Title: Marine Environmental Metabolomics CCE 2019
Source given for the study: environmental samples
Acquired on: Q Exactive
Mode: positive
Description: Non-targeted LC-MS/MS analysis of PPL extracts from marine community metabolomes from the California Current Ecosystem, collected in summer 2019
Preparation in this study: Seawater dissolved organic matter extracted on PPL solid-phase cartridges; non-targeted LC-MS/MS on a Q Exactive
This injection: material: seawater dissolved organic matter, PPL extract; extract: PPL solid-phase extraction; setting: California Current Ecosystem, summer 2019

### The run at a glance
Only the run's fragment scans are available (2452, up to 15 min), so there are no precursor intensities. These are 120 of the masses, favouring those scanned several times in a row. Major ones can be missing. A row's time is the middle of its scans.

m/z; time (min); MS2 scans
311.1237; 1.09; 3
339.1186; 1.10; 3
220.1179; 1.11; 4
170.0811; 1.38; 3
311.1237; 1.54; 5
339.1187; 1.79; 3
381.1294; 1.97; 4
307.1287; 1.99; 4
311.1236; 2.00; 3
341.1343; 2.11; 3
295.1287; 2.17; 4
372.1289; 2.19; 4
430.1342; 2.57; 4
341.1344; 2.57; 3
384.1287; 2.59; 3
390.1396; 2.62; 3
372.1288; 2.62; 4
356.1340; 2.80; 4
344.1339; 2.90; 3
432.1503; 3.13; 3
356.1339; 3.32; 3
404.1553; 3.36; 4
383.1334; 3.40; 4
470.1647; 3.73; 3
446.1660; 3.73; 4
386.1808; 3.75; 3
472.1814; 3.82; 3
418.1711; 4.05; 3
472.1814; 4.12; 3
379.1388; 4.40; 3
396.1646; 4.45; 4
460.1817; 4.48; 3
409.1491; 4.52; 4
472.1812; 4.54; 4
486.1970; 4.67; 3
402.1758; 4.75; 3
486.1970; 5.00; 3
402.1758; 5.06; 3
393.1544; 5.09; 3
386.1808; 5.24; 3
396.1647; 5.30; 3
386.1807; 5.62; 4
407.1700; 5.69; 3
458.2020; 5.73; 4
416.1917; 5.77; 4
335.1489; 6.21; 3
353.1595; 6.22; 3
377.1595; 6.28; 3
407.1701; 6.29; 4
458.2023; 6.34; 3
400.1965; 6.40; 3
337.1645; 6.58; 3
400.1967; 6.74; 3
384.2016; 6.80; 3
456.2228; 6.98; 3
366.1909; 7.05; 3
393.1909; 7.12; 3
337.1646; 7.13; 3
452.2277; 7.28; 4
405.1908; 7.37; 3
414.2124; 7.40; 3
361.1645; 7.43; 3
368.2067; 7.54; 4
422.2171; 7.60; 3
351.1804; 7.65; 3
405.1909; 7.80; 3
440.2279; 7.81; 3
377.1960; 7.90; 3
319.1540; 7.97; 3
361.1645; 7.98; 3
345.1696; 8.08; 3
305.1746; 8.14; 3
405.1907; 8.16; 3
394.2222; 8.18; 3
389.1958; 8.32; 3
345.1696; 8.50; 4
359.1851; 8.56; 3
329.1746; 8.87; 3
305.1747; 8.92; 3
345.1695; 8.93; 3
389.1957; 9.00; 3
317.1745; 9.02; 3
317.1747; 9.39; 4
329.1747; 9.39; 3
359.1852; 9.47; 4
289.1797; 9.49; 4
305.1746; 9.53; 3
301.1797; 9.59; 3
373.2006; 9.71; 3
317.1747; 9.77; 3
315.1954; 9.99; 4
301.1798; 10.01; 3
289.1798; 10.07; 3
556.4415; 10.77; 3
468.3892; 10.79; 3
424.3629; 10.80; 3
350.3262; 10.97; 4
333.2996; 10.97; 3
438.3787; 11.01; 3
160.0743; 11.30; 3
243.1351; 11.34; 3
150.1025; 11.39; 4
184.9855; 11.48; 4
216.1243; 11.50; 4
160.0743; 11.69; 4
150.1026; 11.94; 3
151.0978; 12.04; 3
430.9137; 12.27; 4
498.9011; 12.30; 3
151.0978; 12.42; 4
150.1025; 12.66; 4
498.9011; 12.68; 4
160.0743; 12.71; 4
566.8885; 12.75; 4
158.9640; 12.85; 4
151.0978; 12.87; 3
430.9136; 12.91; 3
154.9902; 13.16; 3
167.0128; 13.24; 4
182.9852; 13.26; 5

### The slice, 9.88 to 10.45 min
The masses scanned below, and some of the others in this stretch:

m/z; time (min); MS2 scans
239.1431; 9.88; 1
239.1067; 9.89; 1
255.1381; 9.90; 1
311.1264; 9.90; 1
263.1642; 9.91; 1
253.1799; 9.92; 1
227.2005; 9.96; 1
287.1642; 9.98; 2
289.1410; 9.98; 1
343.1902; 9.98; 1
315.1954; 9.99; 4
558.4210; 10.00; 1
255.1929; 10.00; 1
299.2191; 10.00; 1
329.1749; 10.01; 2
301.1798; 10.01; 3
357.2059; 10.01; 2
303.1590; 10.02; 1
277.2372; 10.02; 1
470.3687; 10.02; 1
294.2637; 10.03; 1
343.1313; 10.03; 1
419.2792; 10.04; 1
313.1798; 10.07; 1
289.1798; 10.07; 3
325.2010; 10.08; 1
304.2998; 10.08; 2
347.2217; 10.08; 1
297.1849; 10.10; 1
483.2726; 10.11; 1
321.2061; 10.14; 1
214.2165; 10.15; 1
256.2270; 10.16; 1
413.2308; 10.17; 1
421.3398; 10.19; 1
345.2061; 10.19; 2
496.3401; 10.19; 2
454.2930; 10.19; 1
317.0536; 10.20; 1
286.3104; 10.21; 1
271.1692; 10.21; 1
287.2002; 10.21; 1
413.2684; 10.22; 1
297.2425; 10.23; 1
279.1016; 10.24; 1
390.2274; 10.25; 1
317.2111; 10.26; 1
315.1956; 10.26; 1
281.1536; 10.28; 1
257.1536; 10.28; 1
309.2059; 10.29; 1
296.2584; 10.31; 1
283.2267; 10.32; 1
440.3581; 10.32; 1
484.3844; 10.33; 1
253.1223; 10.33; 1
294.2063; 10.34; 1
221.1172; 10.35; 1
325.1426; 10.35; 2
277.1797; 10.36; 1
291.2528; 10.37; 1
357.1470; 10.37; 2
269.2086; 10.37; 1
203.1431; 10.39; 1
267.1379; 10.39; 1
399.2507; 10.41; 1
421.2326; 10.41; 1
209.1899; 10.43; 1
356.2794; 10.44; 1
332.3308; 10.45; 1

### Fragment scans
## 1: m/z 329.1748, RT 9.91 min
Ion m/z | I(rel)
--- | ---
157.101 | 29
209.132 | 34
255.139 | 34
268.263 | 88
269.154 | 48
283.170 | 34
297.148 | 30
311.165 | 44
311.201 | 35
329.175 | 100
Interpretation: Composition C20H25O4+; not identified further. (p = 1.00).
Peaks:
255.139: C17H19O2+ (loss of C3H6O2)
269.154: C18H21O2+ (loss of C2H4O2)
283.170: C19H23O2+ (loss of CH2O2)
297.148: C19H21O3+ (loss of CH4O)
311.165: C20H23O3+ (loss of H2O)
329.175: precursor

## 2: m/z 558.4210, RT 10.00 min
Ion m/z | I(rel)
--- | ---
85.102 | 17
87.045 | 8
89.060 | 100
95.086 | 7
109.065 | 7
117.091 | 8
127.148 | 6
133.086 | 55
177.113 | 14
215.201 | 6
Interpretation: Ion C27H60NO10+, likely [M+NH4]+ of C27H56O10; structure open. (p = 0.97). Likely class: Organooxygen compounds.
Chance of each structure for C27H56O10 [M+NH4]+:
CCCCCCCCCOCCOCCOCCOCCOCCOCCOCCOCCOCCO: 0.19
not listed: 0.81
Peaks:
85.102: C6H13+
87.045: C4H7O2+
89.060: C4H9O2+
95.086: C7H11+
109.065: C7H9O+
117.091: C6H13O2+
127.148: C9H19+
133.086: C6H13O3+
177.113: C8H17O4+
215.201: C13H27O2+

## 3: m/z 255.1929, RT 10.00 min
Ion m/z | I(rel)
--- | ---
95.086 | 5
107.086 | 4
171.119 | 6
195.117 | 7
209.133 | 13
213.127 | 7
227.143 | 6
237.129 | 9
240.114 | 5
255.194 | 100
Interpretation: Best ion formula, uncertain: C13H28NaO3+. This ion alone may not settle the call.

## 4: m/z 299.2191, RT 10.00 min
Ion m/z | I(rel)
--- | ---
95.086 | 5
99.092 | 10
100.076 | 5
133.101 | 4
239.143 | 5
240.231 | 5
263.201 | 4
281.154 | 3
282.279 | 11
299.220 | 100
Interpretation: Composition C15H32NaO4+; not identified further. This ion alone may not settle the call.

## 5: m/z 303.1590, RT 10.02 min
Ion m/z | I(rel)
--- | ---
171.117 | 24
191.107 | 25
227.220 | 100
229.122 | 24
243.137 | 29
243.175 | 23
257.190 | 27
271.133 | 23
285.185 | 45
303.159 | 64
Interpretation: Best ion formula, uncertain: C18H23O4+. (p = 0.84).
Peaks:
171.117: C13H15+
191.107: C12H15O2+
229.122: C15H17O2+ (loss of C3H6O2)
271.133: C17H19O3+ (loss of CH4O)
303.159: precursor

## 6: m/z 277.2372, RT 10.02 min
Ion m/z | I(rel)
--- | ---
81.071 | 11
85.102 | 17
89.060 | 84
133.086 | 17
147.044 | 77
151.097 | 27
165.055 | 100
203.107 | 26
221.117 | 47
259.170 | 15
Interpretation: Composition C15H33O4+; not identified further.

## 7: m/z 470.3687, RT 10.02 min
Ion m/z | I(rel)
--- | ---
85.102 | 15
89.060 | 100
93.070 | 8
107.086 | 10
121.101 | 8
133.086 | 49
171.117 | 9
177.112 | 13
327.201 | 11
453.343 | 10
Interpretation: Tentatively CCCCCCCCCOCCOCCOCCOCCOCCOCCOCCO or a related isomer (C23H48O8, [M+NH4]+). (p = 0.50).
Chance of each structure for C23H48O8 [M+NH4]+:
CCCCCCCCCOCCOCCOCCOCCOCCOCCOCCO: 0.22
not listed: 0.78
Peaks:
85.102: C6H13+
89.060: C4H9O2+
93.070: C7H9+
107.086: C8H11+
121.101: C9H13+
133.086: C6H13O3+
171.117: C13H15+
177.112: C8H17O4+
327.201: C14H31O8+
453.343: C23H49O8+ (loss of NH3)

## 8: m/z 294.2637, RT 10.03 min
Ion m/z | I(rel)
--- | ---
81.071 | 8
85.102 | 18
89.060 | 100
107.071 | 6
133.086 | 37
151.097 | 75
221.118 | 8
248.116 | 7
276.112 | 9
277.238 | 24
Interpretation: Ion C15H36NO4+, likely [M+NH4]+ of C15H32O4; structure open. (p = 0.98). Likely class: Organooxygen compounds.
Chance of each structure for C15H32O4 [M+NH4]+:
2-[2-(2-nonoxyethoxy)ethoxy]ethanol, CCCCCCCCCOCCOCCOCCO: 0.45
2-[2-[2-(7-methyloctoxy)ethoxy]ethoxy]ethanol, CC(C)CCCCCCOCCOCCOCCO: 0.04
not listed: 0.51
Peaks:
81.071: C6H9+
85.102: C6H13+
107.071: C4H11O3+
151.097: C6H15O4+
277.238: C15H33O4+ (loss of NH3)

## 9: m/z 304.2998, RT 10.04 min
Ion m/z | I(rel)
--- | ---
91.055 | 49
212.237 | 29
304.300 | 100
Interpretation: Benzododecinium, CCCCCCCCCCCC[N+](C)(C)Cc1ccccc1 or a close isomer (C21H38N, [M]+). (p = 0.97). Likely class: Benzene and substituted derivatives.
Peaks:
91.055: C7H7+
212.237: C14H30N+ (loss of C7H8)
304.300: precursor

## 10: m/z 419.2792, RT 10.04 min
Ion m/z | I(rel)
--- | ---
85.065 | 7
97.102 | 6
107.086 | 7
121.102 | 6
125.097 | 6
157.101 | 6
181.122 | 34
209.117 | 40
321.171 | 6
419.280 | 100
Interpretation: Tentatively smenopyrone, CCc1oc(C(C)C(O)C(C)C2=C(C)C(=O)C(C)C(C(C)CC)O2)c(C)c(=O)c1C or a related isomer (C25H38O5, [M+H]+). (p = 0.53).
Chance of each structure for C25H38O5 [M+H]+:
smenopyrone, CCc1oc(C(C)C(O)C(C)C2=C(C)C(=O)C(C)C(C(C)CC)O2)c(C)c(=O)c1C: 0.17
not listed: 0.83
Peaks:
85.065: C5H9O+
97.102: C7H13+
107.086: C8H11+
121.102: C9H13+
125.097: C8H13O+
181.122: C11H17O2+
209.117: C12H17O3+
321.171: C18H25O5+ (loss of C7H14)
419.280: precursor

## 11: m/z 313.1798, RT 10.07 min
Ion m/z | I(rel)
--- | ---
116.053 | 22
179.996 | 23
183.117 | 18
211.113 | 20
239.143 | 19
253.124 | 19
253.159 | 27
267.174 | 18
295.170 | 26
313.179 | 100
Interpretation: Composition C20H25O3+; not identified further. (p = 0.97).
Peaks:
183.117: C14H15+
211.113: C15H15O+
239.143: C17H19O+ (loss of C3H6O2)
253.124: C17H17O2+ (loss of C3H8O)
253.159: C18H21O+ (loss of C2H4O2)
295.170: C20H23O2+ (loss of H2O)
313.179: precursor

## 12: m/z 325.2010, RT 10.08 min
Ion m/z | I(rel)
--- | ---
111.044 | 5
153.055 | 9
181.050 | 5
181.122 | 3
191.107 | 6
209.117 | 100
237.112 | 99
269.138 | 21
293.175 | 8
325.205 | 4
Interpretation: Ion C18H29O5+, likely [M+H]+ of C18H28O5; structure open. (p = 0.84).
Peaks:
111.044: C6H7O2+
153.055: C8H9O3+
181.050: C9H9O4+
191.107: C12H15O2+
209.117: C12H17O3+
237.112: C13H17O4+ (loss of C5H12O)
269.138: C14H21O5+ (loss of C4H8)
293.175: C17H25O4+ (loss of CH4O)
325.205: precursor

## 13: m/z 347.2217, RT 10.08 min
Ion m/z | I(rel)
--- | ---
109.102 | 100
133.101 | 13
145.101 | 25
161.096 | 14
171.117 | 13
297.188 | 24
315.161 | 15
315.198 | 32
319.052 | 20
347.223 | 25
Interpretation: Ion C21H31O4+, likely [M+H]+ of C21H30O4; structure open. (p = 0.83).
Peaks:
109.102: C8H13+
133.101: C10H13+
145.101: C11H13+
161.096: C11H13O+
171.117: C13H15+
347.223: precursor

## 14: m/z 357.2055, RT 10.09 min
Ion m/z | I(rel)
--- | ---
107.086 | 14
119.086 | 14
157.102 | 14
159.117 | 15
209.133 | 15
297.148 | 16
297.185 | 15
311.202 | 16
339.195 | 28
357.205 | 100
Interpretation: Composition C22H29O4+; not identified further. (p = 0.99).
Peaks:
107.086: C8H11+
119.086: C9H11+
159.117: C12H15+
209.133: C16H17+
297.148: C19H21O3+ (loss of C3H8O)
297.185: C20H25O2+ (loss of C2H4O2)
311.202: C21H27O2+ (loss of CH2O2)
357.205: precursor

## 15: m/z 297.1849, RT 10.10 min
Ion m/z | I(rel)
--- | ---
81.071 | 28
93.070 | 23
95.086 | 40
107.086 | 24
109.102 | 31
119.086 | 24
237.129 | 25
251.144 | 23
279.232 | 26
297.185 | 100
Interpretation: Composition C20H25O2+; not identified further. (p = 1.00).
Peaks:
81.071: C6H9+
93.070: C7H9+
95.086: C7H11+
107.086: C8H11+
109.102: C8H13+
119.086: C9H11+
237.129: C17H17O+ (loss of C3H8O)
251.144: C18H19O+ (loss of C2H6O)
297.185: precursor

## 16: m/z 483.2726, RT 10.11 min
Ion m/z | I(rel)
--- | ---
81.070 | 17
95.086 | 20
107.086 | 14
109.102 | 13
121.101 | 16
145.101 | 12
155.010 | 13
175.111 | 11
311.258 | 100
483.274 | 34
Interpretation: Ion C22H44O9P+, likely [M+H]+ of C22H43O9P; structure open. (p = 0.93).
Peaks:
81.070: C6H9+
95.086: C7H11+
107.086: C8H11+
109.102: C8H13+
121.101: C9H13+
145.101: C11H13+
155.010: C3H8O5P+
175.111: C12H15O+
311.258: C19H35O3+
483.274: precursor

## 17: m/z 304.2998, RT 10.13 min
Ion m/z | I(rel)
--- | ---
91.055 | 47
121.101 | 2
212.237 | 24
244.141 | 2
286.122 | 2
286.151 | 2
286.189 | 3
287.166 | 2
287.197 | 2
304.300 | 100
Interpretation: Composition C21H38N+; not identified further. (p = 0.98). Likely class: Benzene and substituted derivatives. This scan alone may not settle the call.
Peaks:
91.055: C7H7+
121.101: C9H13+
212.237: C14H30N+ (loss of C7H8)
304.300: precursor

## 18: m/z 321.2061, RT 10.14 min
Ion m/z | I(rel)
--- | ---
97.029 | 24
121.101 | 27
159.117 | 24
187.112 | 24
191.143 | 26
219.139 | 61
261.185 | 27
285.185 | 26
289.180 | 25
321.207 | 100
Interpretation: Composition C19H29O4+; not identified further. (p = 1.00).
Peaks:
97.029: C5H5O2+
121.101: C9H13+
159.117: C12H15+
187.112: C13H15O+
191.143: C13H19O+
219.139: C14H19O2+
261.185: C17H25O2+ (loss of C2H4O2)
285.185: C19H25O2+ (loss of 2 H2O)
289.180: C18H25O3+ (loss of CH4O)
321.207: precursor

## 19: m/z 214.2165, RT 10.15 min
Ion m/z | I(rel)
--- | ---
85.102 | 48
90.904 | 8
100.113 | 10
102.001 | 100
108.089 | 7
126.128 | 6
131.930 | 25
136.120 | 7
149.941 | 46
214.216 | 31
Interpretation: Best ion formula, uncertain: C13H28NO+.

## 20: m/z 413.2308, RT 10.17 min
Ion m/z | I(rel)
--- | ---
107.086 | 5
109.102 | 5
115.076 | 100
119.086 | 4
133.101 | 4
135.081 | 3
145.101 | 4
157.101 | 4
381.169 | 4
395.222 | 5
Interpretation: Best ion formula, uncertain: C25H33O5+. This ion alone may not settle the call. (p = 0.79).
Peaks:
107.086: C8H11+
109.102: C8H13+
115.076: C6H11O2+
133.101: C10H13+
395.222: C25H31O4+ (loss of H2O)

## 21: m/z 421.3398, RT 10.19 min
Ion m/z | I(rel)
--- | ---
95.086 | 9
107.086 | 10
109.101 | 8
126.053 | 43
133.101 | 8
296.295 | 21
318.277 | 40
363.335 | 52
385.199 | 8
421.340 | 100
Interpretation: Ion C23H46N2NaO3+, likely [M+Na]+ of C23H46N2O3; structure open. (p = 0.75).
Chance of each structure for C23H46N2O3 [M+Na]+:
pendecamaine, CCCCCCCCCCCCCCCC(=O)NCCC[N+](C)(C)CC(=O)[O-]: 0.52
CCCCCCCCC(CCCCCC)C([O-])=NCCC[N+](C)(C)CC(=O)O: 0.07
not listed: 0.41
Peaks:
95.086: C7H11+
107.086: C8H11+
109.101: C8H13+
126.053: C4H9NNaO2+
133.101: C10H13+
296.295: C19H38NO+
318.277: C19H37NNaO+
363.335: C21H44N2NaO+ (loss of C2H2O2)
421.340: precursor

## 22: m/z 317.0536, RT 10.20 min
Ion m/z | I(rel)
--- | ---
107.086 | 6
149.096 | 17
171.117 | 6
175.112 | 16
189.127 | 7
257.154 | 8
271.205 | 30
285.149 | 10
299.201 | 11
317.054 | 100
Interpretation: Small ions: 107.086 C8H11+.

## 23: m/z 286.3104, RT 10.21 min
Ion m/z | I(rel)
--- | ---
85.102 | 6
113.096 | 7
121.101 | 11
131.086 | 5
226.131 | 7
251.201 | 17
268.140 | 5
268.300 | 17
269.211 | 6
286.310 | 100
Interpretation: Losses from the precursor: H2O to 268.300. Small ions: 85.102 C6H13+.

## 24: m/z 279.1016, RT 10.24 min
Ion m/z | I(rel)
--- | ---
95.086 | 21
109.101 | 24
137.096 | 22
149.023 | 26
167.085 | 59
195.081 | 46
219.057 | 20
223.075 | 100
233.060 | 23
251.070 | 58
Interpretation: Losses from the precursor: C2H4 to 251.070, C2H6O to 233.060. Formula candidates: C18H15O3+ 0.87. Under C18H15O3+: fragments: 251.070 C16H11O3+, 233.060 C16H9O2+, 223.075 C15H11O2+, 195.081 C14H11O+, 167.085 C13H11+, 149.023 C8H5O3+.

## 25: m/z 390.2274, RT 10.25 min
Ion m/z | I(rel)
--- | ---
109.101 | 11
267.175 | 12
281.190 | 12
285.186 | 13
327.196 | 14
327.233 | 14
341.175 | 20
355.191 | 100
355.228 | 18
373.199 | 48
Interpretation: Ion C22H32NO5+, likely [M+NH4]+ of C22H28O5; structure open. (p = 0.91).
Peaks:
109.101: C8H13+
267.175: C19H23O+
281.190: C20H25O+
285.186: C19H25O2+
327.196: C21H27O3+ (loss of CH5NO2)
341.175: C21H25O4+
355.191: C22H27O4+ (loss of H2O + NH3)

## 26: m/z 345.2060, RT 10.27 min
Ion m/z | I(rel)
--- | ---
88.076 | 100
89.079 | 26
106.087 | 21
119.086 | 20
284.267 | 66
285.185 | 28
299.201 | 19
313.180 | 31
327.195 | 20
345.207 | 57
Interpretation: Composition C21H29O4+; not identified further. (p = 1.00).
Peaks:
119.086: C9H11+
285.185: C19H25O2+ (loss of C2H4O2)
299.201: C20H27O2+ (loss of CH2O2)
313.180: C20H25O3+ (loss of CH4O)
327.195: C21H27O3+ (loss of H2O)
345.207: precursor

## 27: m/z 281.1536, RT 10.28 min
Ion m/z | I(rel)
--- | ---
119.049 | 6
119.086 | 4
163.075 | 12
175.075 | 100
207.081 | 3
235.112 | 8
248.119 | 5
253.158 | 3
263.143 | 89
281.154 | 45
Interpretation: Ion C19H21O2+, likely [M+H]+ of C19H20O2; structure open. (p = 0.83).
Peaks:
119.049: C8H7O+
163.075: C10H11O2+
175.075: C11H11O2+
235.112: C17H15O+ (loss of C2H6O)
263.143: C19H19O+ (loss of H2O)
281.154: precursor

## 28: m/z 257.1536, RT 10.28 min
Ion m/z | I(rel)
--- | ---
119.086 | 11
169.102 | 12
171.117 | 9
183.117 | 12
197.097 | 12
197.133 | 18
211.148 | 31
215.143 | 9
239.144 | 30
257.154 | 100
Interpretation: Composition C17H21O2+; not identified further. (p = 0.99).
Peaks:
119.086: C9H11+
169.102: C13H13+ (loss of C4H8O2)
171.117: C13H15+ (loss of C4H6O2)
183.117: C14H15+ (loss of C3H6O2)
197.097: C14H13O+ (loss of C3H8O)
197.133: C15H17+ (loss of C2H4O2)
211.148: C16H19+ (loss of CH2O2)
215.143: C15H19O+ (loss of C2H2O)
239.144: C17H19O+ (loss of H2O)
257.154: precursor

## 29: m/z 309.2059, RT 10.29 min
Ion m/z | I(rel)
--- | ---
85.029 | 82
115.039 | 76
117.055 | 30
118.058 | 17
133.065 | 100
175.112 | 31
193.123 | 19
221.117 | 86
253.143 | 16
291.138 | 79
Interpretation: Composition C18H29O4+; not identified further. (p = 1.00).
Peaks:
85.029: C4H5O2+
115.039: C5H7O3+
117.055: C5H9O3+
133.065: C9H9O+
175.112: C12H15O+
193.123: C12H17O2+
221.117: C13H17O3+ (loss of C5H12O)

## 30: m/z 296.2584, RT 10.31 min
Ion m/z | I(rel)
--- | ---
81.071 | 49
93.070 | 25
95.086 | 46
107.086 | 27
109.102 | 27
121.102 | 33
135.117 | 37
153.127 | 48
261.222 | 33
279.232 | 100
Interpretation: Composition C18H34NO2+; not identified further. (p = 1.00).
Peaks:
81.071: C6H9+
93.070: C7H9+
95.086: C7H11+
107.086: C8H11+
109.102: C8H13+
121.102: C9H13+
135.117: C10H15+
153.127: C10H17O+
261.222: C18H29O+ (loss of H2O + NH3)
279.232: C18H31O2+ (loss of NH3)

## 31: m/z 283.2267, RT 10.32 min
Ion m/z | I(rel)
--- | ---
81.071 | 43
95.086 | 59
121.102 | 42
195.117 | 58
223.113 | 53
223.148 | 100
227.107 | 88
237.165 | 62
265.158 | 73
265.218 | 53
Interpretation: Composition C17H31O3+; not identified further.

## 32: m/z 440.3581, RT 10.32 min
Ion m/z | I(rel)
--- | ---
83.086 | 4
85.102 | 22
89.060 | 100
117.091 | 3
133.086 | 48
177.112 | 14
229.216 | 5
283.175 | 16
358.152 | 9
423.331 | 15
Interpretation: Ion C22H50NO7+, likely [M+NH4]+ of C22H46O7; structure open. (p = 0.97). Likely class: Organooxygen compounds.
Chance of each structure for C22H46O7 [M+NH4]+:
CCCCCCCCCCOCCOCCOCCOCCOCCOCCO: 0.44
CC(C)CCCCCCCOCCOCCOCCOCCOCCOCCO: 0.05
not listed: 0.51
Peaks:
85.102: C6H13+
89.060: C4H9O2+
133.086: C6H13O3+
177.112: C8H17O4+
229.216: C14H29O2+
283.175: C12H27O7+

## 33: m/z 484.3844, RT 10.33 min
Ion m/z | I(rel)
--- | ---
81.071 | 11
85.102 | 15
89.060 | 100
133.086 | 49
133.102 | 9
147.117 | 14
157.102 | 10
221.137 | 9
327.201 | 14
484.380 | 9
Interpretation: Ion C24H54NO8+, likely [M+NH4]+ of C24H50O8; structure open. This scan alone may not settle the call. (p = 0.87).
Chance of each structure for C24H50O8 [M+NH4]+:
CCCCCCCCCCOCCOCCOCCOCCOCCOCCOCCO: 0.33
not listed: 0.67
Peaks:
81.071: C6H9+
85.102: C6H13+
89.060: C4H9O2+
133.086: C6H13O3+
133.102: C10H13+
147.117: C11H15+
484.380: precursor

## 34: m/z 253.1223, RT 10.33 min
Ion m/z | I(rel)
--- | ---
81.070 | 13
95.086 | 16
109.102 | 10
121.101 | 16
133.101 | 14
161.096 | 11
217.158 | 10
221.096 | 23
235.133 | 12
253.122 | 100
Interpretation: Composition C17H17O2+; not identified further. (p = 0.98).
Peaks:
81.070: C6H9+
95.086: C7H11+
121.101: C9H13+
133.101: C10H13+
161.096: C11H13O+ (loss of C6H4O)
221.096: C16H13O+ (loss of CH4O)
253.122: precursor

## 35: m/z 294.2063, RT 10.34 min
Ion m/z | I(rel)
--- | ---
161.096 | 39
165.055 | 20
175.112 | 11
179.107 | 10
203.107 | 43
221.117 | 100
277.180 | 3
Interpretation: Composition C17H28NO3+; not identified further. (p = 1.00). Likely class: Benzene and substituted derivatives.
Peaks:
161.096: C11H13O+
165.055: C9H9O3+
175.112: C12H15O+
179.107: C11H15O2+
221.117: C13H17O3+ (loss of C4H11N)

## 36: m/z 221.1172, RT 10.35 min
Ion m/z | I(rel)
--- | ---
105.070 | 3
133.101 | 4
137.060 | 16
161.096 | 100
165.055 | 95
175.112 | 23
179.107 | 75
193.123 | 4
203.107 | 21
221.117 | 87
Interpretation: Composition C13H17O3+; not identified further. (p = 1.00).
Peaks:
133.101: C10H13+ (loss of C3H4O3)
137.060: C8H9O2+ (loss of C5H8O)
161.096: C11H13O+ (loss of C2H4O2)
165.055: C9H9O3+ (loss of C4H8)
175.112: C12H15O+ (loss of CH2O2)
179.107: C11H15O2+ (loss of C2H2O)
193.123: C12H17O2+ (loss of CO)
203.107: C13H15O2+ (loss of H2O)
221.117: precursor

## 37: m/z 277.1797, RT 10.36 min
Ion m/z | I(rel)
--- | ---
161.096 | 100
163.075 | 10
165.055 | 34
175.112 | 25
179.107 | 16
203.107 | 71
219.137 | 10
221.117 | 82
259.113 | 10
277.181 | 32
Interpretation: Composition C17H25O3+; not identified further. (p = 1.00).
Peaks:
161.096: C11H13O+
163.075: C10H11O2+
165.055: C9H9O3+
175.112: C12H15O+
179.107: C11H15O2+ (loss of C6H10O)
203.107: C13H15O2+ (loss of C4H10O)
221.117: C13H17O3+ (loss of C4H8)
277.181: precursor

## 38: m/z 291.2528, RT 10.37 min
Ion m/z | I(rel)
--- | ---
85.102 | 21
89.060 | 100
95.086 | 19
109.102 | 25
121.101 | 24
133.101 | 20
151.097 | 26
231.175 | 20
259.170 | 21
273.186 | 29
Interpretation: Best ion formula, uncertain: C16H35O4+.

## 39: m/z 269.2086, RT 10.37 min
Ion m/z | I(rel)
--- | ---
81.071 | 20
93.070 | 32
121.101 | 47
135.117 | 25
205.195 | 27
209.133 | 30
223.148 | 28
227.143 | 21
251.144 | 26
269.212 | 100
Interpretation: Best ion formula, uncertain: C16H29O3+. (p = 0.79).
Peaks:
81.071: C6H9+
93.070: C7H9+
121.101: C9H13+
135.117: C10H15+
205.195: C15H25+ (loss of CH2O2 + H2O)
269.212: precursor

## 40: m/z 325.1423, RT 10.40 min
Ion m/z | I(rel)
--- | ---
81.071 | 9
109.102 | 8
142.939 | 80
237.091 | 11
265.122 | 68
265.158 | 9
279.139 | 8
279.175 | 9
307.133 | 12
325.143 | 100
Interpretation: Best ion formula, uncertain: C20H21O4+. This scan alone may not settle the call. (p = 0.82).
Peaks:
81.071: C6H9+
109.102: C8H13+
237.091: C16H13O2+ (loss of C4H8O2)
265.122: C18H17O2+ (loss of C2H4O2)
279.139: C19H19O2+ (loss of CH2O2)
307.133: C20H19O3+ (loss of H2O)
325.143: precursor

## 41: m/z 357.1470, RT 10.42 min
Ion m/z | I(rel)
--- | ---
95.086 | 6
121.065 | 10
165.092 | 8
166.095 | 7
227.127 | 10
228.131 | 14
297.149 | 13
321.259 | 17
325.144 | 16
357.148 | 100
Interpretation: Small ions: 165.092 C10H13O2+, 121.065 C8H9O+, 95.086 C7H11+.

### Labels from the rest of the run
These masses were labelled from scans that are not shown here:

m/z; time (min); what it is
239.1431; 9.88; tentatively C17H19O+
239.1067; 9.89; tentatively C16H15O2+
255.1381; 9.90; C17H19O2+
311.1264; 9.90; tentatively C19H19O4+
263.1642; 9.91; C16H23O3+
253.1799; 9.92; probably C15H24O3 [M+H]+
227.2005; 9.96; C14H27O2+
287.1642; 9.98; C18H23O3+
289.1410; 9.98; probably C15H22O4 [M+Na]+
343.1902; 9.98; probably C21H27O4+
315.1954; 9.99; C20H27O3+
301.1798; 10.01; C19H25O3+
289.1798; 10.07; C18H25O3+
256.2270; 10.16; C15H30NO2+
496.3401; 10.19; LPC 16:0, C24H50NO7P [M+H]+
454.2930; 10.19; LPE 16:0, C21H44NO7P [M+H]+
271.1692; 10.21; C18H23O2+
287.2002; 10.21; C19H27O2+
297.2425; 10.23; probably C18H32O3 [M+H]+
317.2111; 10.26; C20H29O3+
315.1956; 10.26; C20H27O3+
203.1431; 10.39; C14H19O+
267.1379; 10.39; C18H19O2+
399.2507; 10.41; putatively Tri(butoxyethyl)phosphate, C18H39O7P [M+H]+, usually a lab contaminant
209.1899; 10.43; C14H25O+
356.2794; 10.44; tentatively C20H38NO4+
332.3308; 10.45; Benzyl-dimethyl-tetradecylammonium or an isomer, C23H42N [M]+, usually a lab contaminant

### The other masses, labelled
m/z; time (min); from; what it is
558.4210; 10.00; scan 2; probably C27H56O10 [M+NH4]+
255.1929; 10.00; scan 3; tentatively C13H28NaO3+
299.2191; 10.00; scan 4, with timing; probably [M+Na]+ of the molecule that gives 294.2637 (C15H32O4)
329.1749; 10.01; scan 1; C20H25O4+
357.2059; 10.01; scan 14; C22H29O4+
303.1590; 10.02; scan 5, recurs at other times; tentatively C18H23O4+ (perhaps background, or a peak's tail)
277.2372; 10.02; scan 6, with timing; probably [M+H]+ of the molecule that gives 294.2637 (C15H32O4)
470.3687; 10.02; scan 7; tentatively CCCCCCCCCOCCOCCOCCOCCOCCOCCOCCO or an isomer, C23H48O8 [M+NH4]+, usually a lab contaminant
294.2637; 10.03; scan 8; probably C15H32O4 [M+NH4]+
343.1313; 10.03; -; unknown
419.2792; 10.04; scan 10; tentatively smenopyrone or an isomer, C25H38O5 [M+H]+
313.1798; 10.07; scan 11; C20H25O3+
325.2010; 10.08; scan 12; probably C18H28O5 [M+H]+
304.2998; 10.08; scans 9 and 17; Benzododecinium or an isomer, C21H38N [M]+, usually a lab contaminant
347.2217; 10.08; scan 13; probably C21H30O4 [M+H]+
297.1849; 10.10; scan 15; C20H25O2+
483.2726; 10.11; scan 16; probably C22H43O9P [M+H]+
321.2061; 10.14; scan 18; C19H29O4+
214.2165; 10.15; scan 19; tentatively C13H28NO+
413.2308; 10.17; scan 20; tentatively C25H33O5+
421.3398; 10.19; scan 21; probably C23H46N2O3 [M+Na]+
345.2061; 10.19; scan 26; C21H29O4+
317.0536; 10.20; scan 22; unknown
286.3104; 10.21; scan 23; unknown
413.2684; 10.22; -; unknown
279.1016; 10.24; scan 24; unknown
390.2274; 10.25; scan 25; probably C22H28O5 [M+NH4]+
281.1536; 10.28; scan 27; probably C19H20O2 [M+H]+
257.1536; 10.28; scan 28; C17H21O2+
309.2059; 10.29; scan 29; C18H29O4+
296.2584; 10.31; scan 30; C18H34NO2+
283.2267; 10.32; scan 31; probably C17H31O3+
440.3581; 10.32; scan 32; probably C22H46O7 [M+NH4]+
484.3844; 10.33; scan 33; probably C24H50O8 [M+NH4]+
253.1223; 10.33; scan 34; C17H17O2+
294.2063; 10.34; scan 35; C17H28NO3+
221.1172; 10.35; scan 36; C13H17O3+
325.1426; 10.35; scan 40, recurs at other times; tentatively C20H21O4+ (perhaps background, or a peak's tail)
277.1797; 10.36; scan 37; C17H25O3+
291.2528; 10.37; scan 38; tentatively C16H35O4+
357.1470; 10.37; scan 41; unknown
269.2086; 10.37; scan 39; tentatively C16H29O3+
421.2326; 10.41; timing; probably [M+Na]+ of the molecule that gives 399.2507 (putatively Tri(butoxyethyl)phosphate), usually a lab contaminant

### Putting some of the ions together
- At 10.03 min, 3 masses probably come from one molecule, C15H32O4: 294.2637 [M+NH4]+, 277.2372 [M+H]+ and 299.2191 [M+Na]+.
- At 10.41 min, 2 masses probably come from one molecule, putatively Tri(butoxyethyl)phosphate (C18H39O7P), usually a lab contaminant: 399.2507 [M+H]+ and 421.2326 [M+Na]+.